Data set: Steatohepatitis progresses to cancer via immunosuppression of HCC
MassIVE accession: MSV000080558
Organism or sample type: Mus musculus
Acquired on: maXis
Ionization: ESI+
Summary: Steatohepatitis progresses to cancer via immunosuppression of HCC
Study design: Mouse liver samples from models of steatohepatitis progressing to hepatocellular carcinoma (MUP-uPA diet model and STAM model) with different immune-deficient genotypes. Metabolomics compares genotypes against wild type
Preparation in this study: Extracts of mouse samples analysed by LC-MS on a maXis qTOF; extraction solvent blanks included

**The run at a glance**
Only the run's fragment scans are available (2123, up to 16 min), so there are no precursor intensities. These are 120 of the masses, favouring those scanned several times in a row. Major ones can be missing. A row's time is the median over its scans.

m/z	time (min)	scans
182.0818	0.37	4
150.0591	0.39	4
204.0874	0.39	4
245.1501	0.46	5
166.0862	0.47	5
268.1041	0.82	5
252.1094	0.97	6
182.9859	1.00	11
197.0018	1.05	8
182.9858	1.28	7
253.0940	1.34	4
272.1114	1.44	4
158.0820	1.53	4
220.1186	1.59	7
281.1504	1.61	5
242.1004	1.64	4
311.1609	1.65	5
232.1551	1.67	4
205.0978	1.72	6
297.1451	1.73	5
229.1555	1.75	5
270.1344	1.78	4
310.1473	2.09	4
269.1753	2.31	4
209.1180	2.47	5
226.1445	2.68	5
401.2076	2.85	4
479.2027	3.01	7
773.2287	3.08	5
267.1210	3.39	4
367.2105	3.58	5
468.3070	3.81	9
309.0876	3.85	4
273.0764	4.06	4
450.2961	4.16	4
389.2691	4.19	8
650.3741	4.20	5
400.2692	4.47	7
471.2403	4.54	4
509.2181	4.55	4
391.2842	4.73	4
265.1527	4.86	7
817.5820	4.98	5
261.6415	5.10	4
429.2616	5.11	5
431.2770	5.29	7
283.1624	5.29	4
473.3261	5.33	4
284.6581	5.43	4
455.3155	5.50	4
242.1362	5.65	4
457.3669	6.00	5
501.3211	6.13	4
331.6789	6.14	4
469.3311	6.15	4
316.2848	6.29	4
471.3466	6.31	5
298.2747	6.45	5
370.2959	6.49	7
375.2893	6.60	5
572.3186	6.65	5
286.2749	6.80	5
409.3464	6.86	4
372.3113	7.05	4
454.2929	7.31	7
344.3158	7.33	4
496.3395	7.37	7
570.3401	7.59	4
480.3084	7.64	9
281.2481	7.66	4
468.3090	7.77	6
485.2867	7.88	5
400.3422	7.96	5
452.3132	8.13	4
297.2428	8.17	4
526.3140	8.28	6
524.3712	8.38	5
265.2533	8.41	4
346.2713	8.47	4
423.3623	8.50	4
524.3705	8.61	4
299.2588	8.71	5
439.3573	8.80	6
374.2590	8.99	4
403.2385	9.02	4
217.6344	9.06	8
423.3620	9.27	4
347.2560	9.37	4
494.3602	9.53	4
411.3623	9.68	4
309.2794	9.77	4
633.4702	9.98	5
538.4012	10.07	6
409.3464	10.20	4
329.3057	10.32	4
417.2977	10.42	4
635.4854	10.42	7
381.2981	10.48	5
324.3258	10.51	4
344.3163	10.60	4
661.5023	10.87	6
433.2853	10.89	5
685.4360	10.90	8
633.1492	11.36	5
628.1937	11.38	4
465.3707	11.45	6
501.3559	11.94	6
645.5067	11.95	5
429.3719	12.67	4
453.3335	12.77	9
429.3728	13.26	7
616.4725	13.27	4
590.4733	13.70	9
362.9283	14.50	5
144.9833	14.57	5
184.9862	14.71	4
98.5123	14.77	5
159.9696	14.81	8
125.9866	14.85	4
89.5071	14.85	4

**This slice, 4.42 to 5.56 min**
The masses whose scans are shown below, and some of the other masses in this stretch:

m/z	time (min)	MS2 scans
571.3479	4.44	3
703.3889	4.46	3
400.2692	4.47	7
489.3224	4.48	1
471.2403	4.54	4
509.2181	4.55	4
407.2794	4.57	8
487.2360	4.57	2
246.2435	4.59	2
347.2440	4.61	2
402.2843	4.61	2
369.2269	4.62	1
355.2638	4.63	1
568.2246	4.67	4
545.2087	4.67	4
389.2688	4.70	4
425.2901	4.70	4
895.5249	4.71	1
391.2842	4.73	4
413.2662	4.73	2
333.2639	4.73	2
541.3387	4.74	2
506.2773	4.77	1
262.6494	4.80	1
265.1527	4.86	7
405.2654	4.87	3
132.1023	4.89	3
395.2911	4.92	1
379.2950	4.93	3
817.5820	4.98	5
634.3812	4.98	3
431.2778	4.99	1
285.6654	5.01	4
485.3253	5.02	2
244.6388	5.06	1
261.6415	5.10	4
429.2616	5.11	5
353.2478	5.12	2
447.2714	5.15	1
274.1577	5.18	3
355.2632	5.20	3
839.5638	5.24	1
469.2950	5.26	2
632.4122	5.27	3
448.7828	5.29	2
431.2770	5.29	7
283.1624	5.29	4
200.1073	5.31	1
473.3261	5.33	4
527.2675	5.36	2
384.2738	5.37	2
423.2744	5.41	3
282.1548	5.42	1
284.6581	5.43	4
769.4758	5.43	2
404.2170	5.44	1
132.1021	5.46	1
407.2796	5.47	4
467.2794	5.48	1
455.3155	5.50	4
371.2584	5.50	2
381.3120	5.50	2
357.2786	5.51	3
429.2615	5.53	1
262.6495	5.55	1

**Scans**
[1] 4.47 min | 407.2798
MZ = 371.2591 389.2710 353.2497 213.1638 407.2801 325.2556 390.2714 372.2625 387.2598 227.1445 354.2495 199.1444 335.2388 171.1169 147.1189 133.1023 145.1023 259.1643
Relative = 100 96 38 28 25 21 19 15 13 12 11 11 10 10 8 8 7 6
Composition C24H39O5+; not identified further. (p = 1.00).
Fragment ions:
- 133.1023: C10H13+
- 145.1023: C11H13+
- 171.1169: C13H15+
- 213.1638: C16H21+ (loss of C8H18O5)
- 325.2556: C23H33O+
- 335.2388: C24H31O+
- 353.2497: C24H33O2+ (loss of 3 H2O)
- 371.2591: C24H35O3+ (loss of 2 H2O)
- 389.2710: C24H37O4+ (loss of H2O)
- 407.2801: C24H39O5+ precursor

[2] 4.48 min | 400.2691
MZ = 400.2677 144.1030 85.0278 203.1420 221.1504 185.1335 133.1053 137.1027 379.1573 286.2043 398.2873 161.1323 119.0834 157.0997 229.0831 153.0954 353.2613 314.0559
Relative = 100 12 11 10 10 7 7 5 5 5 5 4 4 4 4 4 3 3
Level 3: CAR 14:2;O2 | C21H37NO6 | [M+H]+.
Fragment ions:
- 85.0278: C4H5O2+
- 144.1030: C7H14NO2+
- 161.1323: C12H17+
- 185.1335: C14H17+
- 203.1420: C14H19O+
- 400.2677: C21H38NO6+ precursor

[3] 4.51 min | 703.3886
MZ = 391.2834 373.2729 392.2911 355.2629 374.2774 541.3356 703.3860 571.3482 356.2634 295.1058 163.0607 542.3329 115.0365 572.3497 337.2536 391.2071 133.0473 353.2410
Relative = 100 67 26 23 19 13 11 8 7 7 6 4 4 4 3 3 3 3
Likely formula C35H58O14 ([M+H]+, ion C35H59O14+). (p = 0.86).
Fragment ions:
- 163.0607: C6H11O5+
- 355.2629: C24H35O2+
- 373.2729: C24H37O3+
- 391.2834: C24H39O4+
- 392.2911: C24H40O4+•
- 541.3356: C29H49O9+ (loss of C6H10O5)
- 571.3482: C30H51O10+ (loss of C5H8O4)
- 703.3860: C35H59O14+ precursor

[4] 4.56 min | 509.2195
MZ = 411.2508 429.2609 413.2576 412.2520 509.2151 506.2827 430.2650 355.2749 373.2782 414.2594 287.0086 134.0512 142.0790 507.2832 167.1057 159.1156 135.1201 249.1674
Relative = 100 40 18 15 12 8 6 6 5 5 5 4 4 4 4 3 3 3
Likely formula C24H38O8S ([M+Na]+, ion C24H38NaO8S+). (p = 0.92). Likely class: Steroids and steroid derivatives.
Fragment ions:
- 411.2508: C24H36NaO4+ (loss of H2O4S)
- 429.2609: C24H38NaO5+ (loss of SO3)
- 509.2151: C24H38NaO8S+ precursor
Ranked candidates for C24H38O8S [M+Na]+:
- CC(CCC(=O)O)C1CCC2C3C(O)CC4CC(OS(=O)(=O)O)CCC4(C)C3CC(=O)C12C (in silico) 0.13
- CC(CCC(=O)O)C1CCC2C3C(OS(=O)(=O)O)CC4CC(=O)CCC4(C)C3CC(O)C12C 0.13
- CC(CCC(=O)O)C1CCC2C3C(=O)CC4CC(O)CCC4(C)C3CC(OS(=O)(=O)O)C12C (in silico) 0.03
- something else 0.71

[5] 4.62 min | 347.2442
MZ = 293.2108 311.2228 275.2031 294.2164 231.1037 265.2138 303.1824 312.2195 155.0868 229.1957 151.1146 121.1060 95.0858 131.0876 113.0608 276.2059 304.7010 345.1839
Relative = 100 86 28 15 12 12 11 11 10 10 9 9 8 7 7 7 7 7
Likely formula C18H34O6 ([M+H]+, ion C18H35O6+). (p = 0.94).
Fragment ions:
- 95.0858: C7H11+
- 113.0608: C6H9O2+
- 155.0868: C12H11+
- 229.1957: C17H25+
- 275.2031: C18H27O2+
- 293.2108: C18H29O3+ (loss of 3 H2O)
- 303.1824: C15H27O6+ (loss of C3H8)
- 311.2228: C18H31O4+ (loss of 2 H2O)
Ranked candidates for C18H34O6 [M+H]+:
- Phloionic acid, O=C(O)CCCCCCCC(O)C(O)CCCCCCCC(=O)O 0.46
- 13-(2,3-dihydroxycyclopentyl)-6,7-dihydroxytridecanoic acid, O=C(O)CCCCC(O)C(O)CCCCCCC1CCC(O)C1O 0.03
- something else 0.51

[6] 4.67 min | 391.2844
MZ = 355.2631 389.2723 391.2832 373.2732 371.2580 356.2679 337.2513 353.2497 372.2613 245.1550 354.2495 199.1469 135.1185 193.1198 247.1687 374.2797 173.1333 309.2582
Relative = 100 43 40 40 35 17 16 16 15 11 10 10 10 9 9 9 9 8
Composition C24H39O4+; not identified further. (p = 1.00). Likely class: Steroids and steroid derivatives.
Fragment ions:
- 173.1333: C13H17+
- 245.1550: C16H21O2+ (loss of C8H18O2)
- 247.1687: C16H23O2+ (loss of C8H16O2)
- 309.2582: C23H33+
- 337.2513: C24H33O+ (loss of 3 H2O)
- 355.2631: C24H35O2+ (loss of 2 H2O)
- 373.2732: C24H37O3+ (loss of H2O)
- 391.2832: C24H39O4+ precursor

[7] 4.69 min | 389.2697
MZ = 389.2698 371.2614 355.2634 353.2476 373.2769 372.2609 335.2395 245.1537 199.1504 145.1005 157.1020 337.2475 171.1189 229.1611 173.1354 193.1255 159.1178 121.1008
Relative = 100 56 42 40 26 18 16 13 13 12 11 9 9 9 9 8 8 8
Composition C24H37O4+; not identified further. (p = 1.00).
Fragment ions:
- 121.1008: C9H13+
- 145.1005: C11H13+
- 157.1020: C12H13+
- 159.1178: C12H15+
- 245.1537: C16H21O2+ (loss of C8H16O2)
- 335.2395: C24H31O+ (loss of 3 H2O)
- 353.2476: C24H33O2+ (loss of 2 H2O)
- 371.2614: C24H35O3+ (loss of H2O)
- 389.2698: C24H37O4+ precursor

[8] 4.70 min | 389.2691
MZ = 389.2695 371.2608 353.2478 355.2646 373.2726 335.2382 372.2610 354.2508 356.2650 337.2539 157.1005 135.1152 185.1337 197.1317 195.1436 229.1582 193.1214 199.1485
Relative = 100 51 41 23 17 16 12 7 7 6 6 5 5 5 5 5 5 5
Composition C24H37O4+; not identified further. (p = 1.00). Likely class: Steroids and steroid derivatives.
Fragment ions:
- 157.1005: C12H13+
- 185.1337: C14H17+
- 193.1214: C12H17O2+ (loss of C12H20O2)
- 197.1317: C15H17+ (loss of C9H20O4)
- 199.1485: C15H19+ (loss of C9H18O4)
- 229.1582: C16H21O+ (loss of C8H16O3)
- 335.2382: C24H31O+ (loss of 3 H2O)
- 353.2478: C24H33O2+ (loss of 2 H2O)
- 371.2608: C24H35O3+ (loss of H2O)
- 389.2695: C24H37O4+ precursor

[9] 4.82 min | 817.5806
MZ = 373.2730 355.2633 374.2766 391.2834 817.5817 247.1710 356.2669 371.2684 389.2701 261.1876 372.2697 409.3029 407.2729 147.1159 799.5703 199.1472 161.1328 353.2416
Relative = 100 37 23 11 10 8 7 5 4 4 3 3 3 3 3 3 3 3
Ion formula probably C48H81O10+. (p = 0.72).
Fragment ions:
- 247.1710: C16H23O2+
- 355.2633: C24H35O2+
- 373.2730: C24H37O3+
- 389.2701: C24H37O4+
- 391.2834: C24H39O4+

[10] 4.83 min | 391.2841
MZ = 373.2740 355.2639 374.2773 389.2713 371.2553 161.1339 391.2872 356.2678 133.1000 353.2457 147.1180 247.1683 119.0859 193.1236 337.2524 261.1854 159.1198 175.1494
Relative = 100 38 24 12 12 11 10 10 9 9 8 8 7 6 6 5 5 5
Composition C24H39O4+; not identified further. (p = 1.00).
Fragment ions:
- 119.0859: C9H11+
- 147.1180: C11H15+
- 161.1339: C12H17+
- 175.1494: C13H19+
- 193.1236: C12H17O2+ (loss of C12H22O2)
- 247.1683: C16H23O2+ (loss of C8H16O2)
- 261.1854: C17H25O2+ (loss of C7H14O2)
- 337.2524: C24H33O+ (loss of 3 H2O)
- 355.2639: C24H35O2+ (loss of 2 H2O)
- 373.2740: C24H37O3+ (loss of H2O)
- 391.2872: C24H39O4+ precursor

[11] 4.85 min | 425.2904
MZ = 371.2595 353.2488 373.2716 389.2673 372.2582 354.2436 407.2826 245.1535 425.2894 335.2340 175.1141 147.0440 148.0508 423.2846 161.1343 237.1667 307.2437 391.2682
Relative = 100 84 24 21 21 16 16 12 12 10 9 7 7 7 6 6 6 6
Likely formula C24H40O6 ([M+H]+, ion C24H41O6+). (p = 0.90). Likely class: Steroids and steroid derivatives.
Fragment ions:
- 147.0440: C9H7O2+
- 307.2437: C23H31+
- 353.2488: C24H33O2+
- 371.2595: C24H35O3+ (loss of 3 H2O)
- 389.2673: C24H37O4+ (loss of 2 H2O)
- 407.2826: C24H39O5+ (loss of H2O)
- 425.2894: C24H41O6+ precursor
Ranked candidates for C24H40O6 [M+H]+:
- CC(CCC(=O)O)C1CCC2C3C(O)C(O)C4CC(O)CCC4(C)C3CC(O)C12C 0.10
- CC(CCC(=O)O)C1CCC2C3C(O)CC4(O)CC(O)CCC4(C)C3CC(O)C12C 0.07
- CC(CCC(=O)O)C1CCC2C3C(O)C(O)C4CC(O)C(O)CC4(C)C3CCC12C 0.04
- CC(CCC(=O)O)C1CCC2C3C(O)C(O)C4CCC(O)CC4(C)C3CC(O)C12C 0.04
- something else 0.75

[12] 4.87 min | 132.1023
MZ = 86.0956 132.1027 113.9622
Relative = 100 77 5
Likely formula C6H13NO2 ([M+H]+, ion C6H14NO2+). (p = 0.98). Likely class: Carboxylic acids and derivatives.
Fragment ions:
- 86.0956: C5H12N+ (loss of CH2O2)
- 132.1027: C6H14NO2+ precursor
Ranked candidates for C6H13NO2 [M+H]+:
- Leucine, CC(C)CC(N)C(=O)O 0.12
- Isoleucine, CCC(C)C(N)C(=O)O 0.04
- something else 0.84

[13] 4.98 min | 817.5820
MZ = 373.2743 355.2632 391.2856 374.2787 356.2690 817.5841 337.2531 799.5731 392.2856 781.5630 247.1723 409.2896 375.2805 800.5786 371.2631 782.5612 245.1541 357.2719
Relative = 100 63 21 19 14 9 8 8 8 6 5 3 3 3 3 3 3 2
Composition C48H81O10+; not identified further. (p = 1.00). Likely class: Steroids and steroid derivatives.
Fragment ions:
- 337.2531: C24H33O+
- 355.2632: C24H35O2+
- 373.2743: C24H37O3+
- 391.2856: C24H39O4+
- 781.5630: C48H77O8+ (loss of 2 H2O)
- 799.5731: C48H79O9+ (loss of H2O)
- 817.5841: C48H81O10+ precursor

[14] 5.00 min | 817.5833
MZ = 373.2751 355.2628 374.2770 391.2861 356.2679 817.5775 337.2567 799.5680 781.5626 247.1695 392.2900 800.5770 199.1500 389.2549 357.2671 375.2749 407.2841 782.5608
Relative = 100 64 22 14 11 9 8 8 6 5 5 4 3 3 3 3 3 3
Composition C48H81O10+; not identified further. (p = 1.00).
Fragment ions:
- 247.1695: C16H23O2+
- 337.2567: C17H37O6+
- 355.2628: C24H35O2+
- 373.2751: C24H37O3+
- 391.2861: C24H39O4+
- 781.5626: C48H77O8+ (loss of 2 H2O)
- 799.5680: C48H79O9+ (loss of H2O)
- 817.5775: C48H81O10+ precursor

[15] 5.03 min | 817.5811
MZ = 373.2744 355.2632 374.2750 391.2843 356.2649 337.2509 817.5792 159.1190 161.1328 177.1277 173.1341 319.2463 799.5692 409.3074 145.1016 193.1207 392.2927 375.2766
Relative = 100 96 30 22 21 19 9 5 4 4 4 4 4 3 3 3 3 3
Composition C48H81O10+; not identified further. (p = 1.00).
Fragment ions:
- 161.1328: C12H17+
- 177.1277: C12H17O+
- 337.2509: C24H33O+
- 355.2632: C24H35O2+
- 373.2744: C24H37O3+
- 391.2843: C24H39O4+
- 817.5792: C48H81O10+ precursor

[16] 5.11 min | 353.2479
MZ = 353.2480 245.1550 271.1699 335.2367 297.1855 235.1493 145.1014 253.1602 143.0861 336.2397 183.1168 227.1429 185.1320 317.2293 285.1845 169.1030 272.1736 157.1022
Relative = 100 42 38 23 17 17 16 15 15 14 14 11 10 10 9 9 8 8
Composition C24H33O2+; not identified further. May be an in-source fragment. (p = 1.00).
Fragment ions:
- 143.0861: C11H11+
- 145.1014: C11H13+
- 157.1022: C12H13+ (loss of C12H20O2)
- 183.1168: C14H15+ (loss of C10H18O2)
- 185.1320: C14H17+ (loss of C10H16O2)
- 227.1429: C16H19O+ (loss of C8H14O)
- 235.1493: C18H19+ (loss of C6H14O2)
- 245.1550: C16H21O2+ (loss of C8H12)
- 253.1602: C18H21O+ (loss of C6H12O)
- 271.1699: C18H23O2+ (loss of C6H10)
- 285.1845: C19H25O2+ (loss of C5H8)
- 297.1855: C20H25O2+ (loss of C4H8)
- 335.2367: C24H31O+ (loss of H2O)
- 353.2480: C24H33O2+ precursor

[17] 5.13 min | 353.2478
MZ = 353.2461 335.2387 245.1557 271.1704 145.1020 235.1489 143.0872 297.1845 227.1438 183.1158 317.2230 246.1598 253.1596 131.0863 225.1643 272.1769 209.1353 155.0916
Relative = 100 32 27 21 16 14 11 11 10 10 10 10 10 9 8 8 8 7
Composition C24H33O2+; not identified further. May be an in-source fragment. (p = 1.00).
Fragment ions:
- 131.0863: C10H11+
- 145.1020: C11H13+
- 183.1158: C14H15+ (loss of C10H18O2)
- 225.1643: C17H21+ (loss of C7H12O2)
- 227.1438: C16H19O+ (loss of C8H14O)
- 235.1489: C18H19+ (loss of C6H14O2)
- 245.1557: C16H21O2+ (loss of C8H12)
- 253.1596: C18H21O+ (loss of C6H12O)
- 271.1704: C18H23O2+ (loss of C6H10)
- 272.1769: C18H24O2+•
- 297.1845: C20H25O2+ (loss of C4H8)
- 335.2387: C24H31O+ (loss of H2O)
- 353.2461: C24H33O2+ precursor

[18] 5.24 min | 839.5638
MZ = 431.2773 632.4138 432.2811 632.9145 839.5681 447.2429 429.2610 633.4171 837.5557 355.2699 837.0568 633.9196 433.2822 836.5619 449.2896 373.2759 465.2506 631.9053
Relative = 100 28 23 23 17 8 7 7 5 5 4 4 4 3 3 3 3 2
Composition C48H80NaO10+; not identified further. (p = 1.00) Likely class: Steroids and steroid derivatives.

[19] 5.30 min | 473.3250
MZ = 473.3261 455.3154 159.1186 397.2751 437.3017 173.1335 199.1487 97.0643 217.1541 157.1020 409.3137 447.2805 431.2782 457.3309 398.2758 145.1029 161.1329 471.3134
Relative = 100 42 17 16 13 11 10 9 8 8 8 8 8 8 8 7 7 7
Composition C29H45O5+; not identified further. (p = 1.00).
Fragment ions:
- 97.0643: C6H9O+
- 157.1020: C12H13+
- 161.1329: C12H17+
- 173.1335: C13H17+
- 199.1487: C15H19+
- 397.2751: C26H37O3+ (loss of C3H8O2)
- 409.3137: C28H41O2+ (loss of CH2O2 + H2O)
- 431.2782: C26H39O5+ (loss of C3H6)
- 455.3154: C29H43O4+ (loss of H2O)
- 473.3261: C29H45O5+ precursor

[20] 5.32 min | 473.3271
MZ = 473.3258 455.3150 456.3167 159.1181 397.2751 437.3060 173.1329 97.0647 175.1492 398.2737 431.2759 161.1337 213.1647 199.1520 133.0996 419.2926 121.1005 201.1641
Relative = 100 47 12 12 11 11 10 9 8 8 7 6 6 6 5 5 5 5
Composition C29H45O5+; not identified further. (p = 1.00).
Fragment ions:
- 97.0647: C6H9O+
- 121.1005: C9H13+
- 159.1181: C12H15+
- 161.1337: C12H17+
- 173.1329: C13H17+
- 175.1492: C13H19+
- 201.1641: C15H21+
- 213.1647: C16H21+
- 397.2751: C26H37O3+ (loss of C3H8O2)
- 419.2926: C29H39O2+ (loss of 3 H2O)
- 437.3060: C29H41O3+ (loss of 2 H2O)
- 455.3150: C29H43O4+ (loss of H2O)
- 473.3258: C29H45O5+ precursor

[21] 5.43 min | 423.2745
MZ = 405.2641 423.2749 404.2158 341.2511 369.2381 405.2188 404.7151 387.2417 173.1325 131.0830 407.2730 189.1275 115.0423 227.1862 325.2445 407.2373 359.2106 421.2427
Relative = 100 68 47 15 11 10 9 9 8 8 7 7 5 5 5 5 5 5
Composition C24H39O6+; not identified further. (p = 0.93).
Fragment ions:
- 173.1325: C13H17+
- 189.1275: C13H17O+
- 405.2641: C24H37O5+ (loss of H2O)
- 423.2749: C24H39O6+ precursor

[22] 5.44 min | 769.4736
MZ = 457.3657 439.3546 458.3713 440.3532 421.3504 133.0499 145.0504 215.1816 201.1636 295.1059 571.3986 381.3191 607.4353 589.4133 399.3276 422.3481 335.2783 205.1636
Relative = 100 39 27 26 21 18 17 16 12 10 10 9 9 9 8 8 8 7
Composition C41H69O13+; not identified further. (p = 0.90).
Fragment ions:
- 133.0499: C5H9O4+
- 145.0504: C6H9O4+
- 201.1636: C15H21+
- 335.2783: C18H39O5+
- 399.3276: C27H43O2+
- 421.3504: C23H49O6+
- 439.3546: C30H47O2+
- 457.3657: C30H49O3+
- 571.3986: C35H55O6+ (loss of C6H14O7)
- 589.4133: C35H57O7+ (loss of C6H12O6)
- 607.4353: C39H59O5+

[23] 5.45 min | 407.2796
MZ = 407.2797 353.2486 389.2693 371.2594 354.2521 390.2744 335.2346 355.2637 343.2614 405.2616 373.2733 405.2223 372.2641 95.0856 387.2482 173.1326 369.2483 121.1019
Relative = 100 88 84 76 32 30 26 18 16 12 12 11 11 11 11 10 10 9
Composition C24H39O5+; not identified further. (p = 1.00). Likely class: Steroids and steroid derivatives.
Fragment ions:
- 95.0856: C7H11+
- 121.1019: C9H13+
- 173.1326: C13H17+
- 343.2614: C23H35O2+ (loss of CH2O2 + H2O)
- 353.2486: C24H33O2+ (loss of 3 H2O)
- 371.2594: C24H35O3+ (loss of 2 H2O)
- 389.2693: C24H37O4+ (loss of H2O)
- 407.2797: C24H39O5+ precursor

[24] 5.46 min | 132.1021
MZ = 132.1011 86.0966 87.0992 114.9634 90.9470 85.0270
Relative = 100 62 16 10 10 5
Likely formula C6H13NO2 ([M+H]+, ion C6H14NO2+). (p = 0.97).
Fragment ions:
- 86.0966: C5H12N+ (loss of CH2O2)
- 132.1011: C6H14NO2+ precursor
Ranked candidates for C6H13NO2 [M+H]+:
- Isoleucine, CCC(C)C(N)C(=O)O 0.34
- Leucine, CC(C)CC(N)C(=O)O 0.03
- something else 0.63

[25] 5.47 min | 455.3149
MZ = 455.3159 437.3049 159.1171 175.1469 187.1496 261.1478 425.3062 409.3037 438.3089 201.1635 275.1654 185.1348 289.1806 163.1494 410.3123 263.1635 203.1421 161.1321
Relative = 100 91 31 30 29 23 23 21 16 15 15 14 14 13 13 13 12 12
Composition C29H43O4+; not identified further. (p = 1.00).
Fragment ions:
- 159.1171: C12H15+
- 161.1321: C12H17+
- 163.1494: C12H19+
- 187.1496: C14H19+
- 201.1635: C15H21+
- 203.1421: C14H19O+
- 261.1478: C16H21O3+ (loss of C13H22O)
- 263.1635: C16H23O3+ (loss of C13H20O)
- 275.1654: C17H23O3+ (loss of C12H20O)
- 289.1806: C18H25O3+ (loss of C11H18O)
- 425.3062: C28H41O3+ (loss of CH2O)
- 437.3049: C29H41O3+ (loss of H2O)
- 455.3159: C29H43O4+ precursor

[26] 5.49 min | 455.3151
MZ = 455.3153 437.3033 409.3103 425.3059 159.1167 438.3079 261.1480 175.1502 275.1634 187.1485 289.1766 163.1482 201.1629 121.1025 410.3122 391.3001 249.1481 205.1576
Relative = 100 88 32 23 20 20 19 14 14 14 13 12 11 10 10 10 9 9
Composition C29H43O4+; not identified further. (p = 1.00).
Fragment ions:
- 121.1025: C9H13+
- 159.1167: C12H15+
- 163.1482: C12H19+
- 187.1485: C14H19+
- 201.1629: C15H21+
- 205.1576: C14H21O+
- 249.1481: C15H21O3+
- 261.1480: C16H21O3+ (loss of C13H22O)
- 275.1634: C17H23O3+ (loss of C12H20O)
- 391.3001: C28H39O+ (loss of CH2O2 + H2O)
- 409.3103: C28H41O2+ (loss of CH2O2)
- 425.3059: C28H41O3+ (loss of CH2O)
- 437.3033: C29H41O3+ (loss of H2O)
- 455.3153: C29H43O4+ precursor

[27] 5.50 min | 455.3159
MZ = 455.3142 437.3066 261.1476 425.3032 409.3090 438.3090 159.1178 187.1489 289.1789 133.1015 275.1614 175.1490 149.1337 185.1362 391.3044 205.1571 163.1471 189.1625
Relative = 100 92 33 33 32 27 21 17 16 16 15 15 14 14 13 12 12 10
Composition C29H43O4+; not identified further. (p = 1.00).
Fragment ions:
- 133.1015: C10H13+
- 149.1337: C11H17+
- 159.1178: C12H15+
- 175.1490: C13H19+
- 187.1489: C14H19+
- 261.1476: C16H21O3+ (loss of C13H22O)
- 289.1789: C18H25O3+ (loss of C11H18O)
- 409.3090: C28H41O2+ (loss of CH2O2)
- 425.3032: C28H41O3+ (loss of CH2O)
- 437.3066: C29H41O3+ (loss of H2O)
- 455.3142: C29H43O4+ precursor

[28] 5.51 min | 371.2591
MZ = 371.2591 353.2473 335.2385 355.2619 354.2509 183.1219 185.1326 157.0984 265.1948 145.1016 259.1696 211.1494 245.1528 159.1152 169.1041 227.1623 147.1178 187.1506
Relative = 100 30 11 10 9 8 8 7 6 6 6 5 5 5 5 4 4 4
Composition C24H35O3+; not identified further. (p = 0.99).
Fragment ions:
- 145.1016: C11H13+
- 147.1178: C11H15+
- 185.1326: C14H17+ (loss of C10H18O3)
- 211.1494: C16H19+ (loss of C8H16O3)
- 245.1528: C16H21O2+ (loss of C8H14O)
- 259.1696: C17H23O2+ (loss of C7H12O)
- 265.1948: C20H25+ (loss of C4H10O3)
- 335.2385: C24H31O+ (loss of 2 H2O)
- 353.2473: C24H33O2+ (loss of H2O)
- 371.2591: C24H35O3+ precursor

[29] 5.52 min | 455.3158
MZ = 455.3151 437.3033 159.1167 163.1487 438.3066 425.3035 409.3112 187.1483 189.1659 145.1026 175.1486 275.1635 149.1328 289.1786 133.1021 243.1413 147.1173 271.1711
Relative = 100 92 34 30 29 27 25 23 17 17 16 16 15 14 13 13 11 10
Composition C29H43O4+; not identified further. (p = 1.00).
Fragment ions:
- 133.1021: C10H13+
- 145.1026: C11H13+
- 147.1173: C11H15+
- 149.1328: C11H17+
- 159.1167: C12H15+
- 163.1487: C12H19+
- 175.1486: C13H19+
- 187.1483: C14H19+
- 271.1711: C18H23O2+ (loss of C11H20O2)
- 275.1635: C17H23O3+ (loss of C12H20O)
- 289.1786: C18H25O3+ (loss of C11H18O)
- 409.3112: C28H41O2+ (loss of CH2O2)
- 425.3035: C28H41O3+ (loss of CH2O)
- 437.3033: C29H41O3+ (loss of H2O)
- 455.3151: C29H43O4+ precursor

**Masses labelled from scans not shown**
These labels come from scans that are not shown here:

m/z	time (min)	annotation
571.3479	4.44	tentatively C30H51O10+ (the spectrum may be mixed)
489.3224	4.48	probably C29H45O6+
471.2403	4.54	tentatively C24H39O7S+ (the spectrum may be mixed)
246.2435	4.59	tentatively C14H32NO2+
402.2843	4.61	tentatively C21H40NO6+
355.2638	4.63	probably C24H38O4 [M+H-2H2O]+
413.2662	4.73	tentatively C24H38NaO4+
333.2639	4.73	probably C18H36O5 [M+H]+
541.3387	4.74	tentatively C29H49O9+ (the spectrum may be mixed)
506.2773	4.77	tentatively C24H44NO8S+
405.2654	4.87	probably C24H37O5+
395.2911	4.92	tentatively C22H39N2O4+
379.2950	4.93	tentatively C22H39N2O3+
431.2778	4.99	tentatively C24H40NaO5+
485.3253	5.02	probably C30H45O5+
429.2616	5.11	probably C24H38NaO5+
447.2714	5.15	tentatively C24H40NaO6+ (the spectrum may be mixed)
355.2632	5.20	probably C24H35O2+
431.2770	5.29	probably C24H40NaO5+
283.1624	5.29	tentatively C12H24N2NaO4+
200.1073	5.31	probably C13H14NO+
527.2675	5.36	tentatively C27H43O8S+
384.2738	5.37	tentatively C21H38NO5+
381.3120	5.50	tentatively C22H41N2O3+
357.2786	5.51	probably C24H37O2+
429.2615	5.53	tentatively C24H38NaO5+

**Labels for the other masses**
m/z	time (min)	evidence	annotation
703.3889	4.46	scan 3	probably C35H58O14 [M+H]+
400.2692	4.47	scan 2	CAR 14:2;O2, C21H37NO6 [M+H]+
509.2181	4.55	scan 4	probably C24H38O8S [M+Na]+
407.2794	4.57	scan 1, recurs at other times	C24H39O5+ (perhaps background, or a peak's tail)
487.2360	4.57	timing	probably [M+H]+ of the molecule that gives 509.2181 (C24H38O8S)
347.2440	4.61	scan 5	probably C18H34O6 [M+H]+
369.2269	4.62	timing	probably [M+Na]+ of the molecule that gives 347.2440 (C18H34O6)
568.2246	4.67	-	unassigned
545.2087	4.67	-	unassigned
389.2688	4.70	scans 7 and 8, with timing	probably [M+H-2H2O]+ of the molecule that gives 425.2901 (C24H40O6)
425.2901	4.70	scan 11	probably C24H40O6 [M+H]+
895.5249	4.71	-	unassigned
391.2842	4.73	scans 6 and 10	C24H39O4+
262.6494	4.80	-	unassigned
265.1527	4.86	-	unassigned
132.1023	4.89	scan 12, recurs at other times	probably C6H13NO2 [M+H]+ (perhaps background, or a peak's tail)
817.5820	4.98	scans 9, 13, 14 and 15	tentatively C48H81O10+
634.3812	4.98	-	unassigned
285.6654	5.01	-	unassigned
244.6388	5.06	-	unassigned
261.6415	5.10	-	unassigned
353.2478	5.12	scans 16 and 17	C24H33O2+
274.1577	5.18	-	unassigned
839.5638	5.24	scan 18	C48H80NaO10+
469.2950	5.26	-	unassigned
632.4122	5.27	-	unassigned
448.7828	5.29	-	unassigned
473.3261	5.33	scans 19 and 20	C29H45O5+
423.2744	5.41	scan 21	C24H39O6+
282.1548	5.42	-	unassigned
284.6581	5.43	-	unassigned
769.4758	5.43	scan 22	C41H69O13+
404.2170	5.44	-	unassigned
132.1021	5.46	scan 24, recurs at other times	probably C6H13NO2 [M+H]+ (perhaps background, or a peak's tail)
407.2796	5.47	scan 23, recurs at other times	C24H39O5+ (perhaps background, or a peak's tail)
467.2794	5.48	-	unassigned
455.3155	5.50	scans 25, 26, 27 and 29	C29H43O4+
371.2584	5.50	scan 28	C24H35O3+
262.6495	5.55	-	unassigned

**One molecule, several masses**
- At 4.55 min, 2 masses probably come from one molecule, C24H38O8S: 509.2181 [M+Na]+ and 487.2360 [M+H]+.
- At 4.61 min, 2 masses probably come from one molecule, C18H34O6: 347.2440 [M+H]+ and 369.2269 [M+Na]+.
- At 4.70 min, 2 masses probably come from one molecule, C24H40O6: 425.2901 [M+H]+ and 389.2688 [M+H-2H2O]+.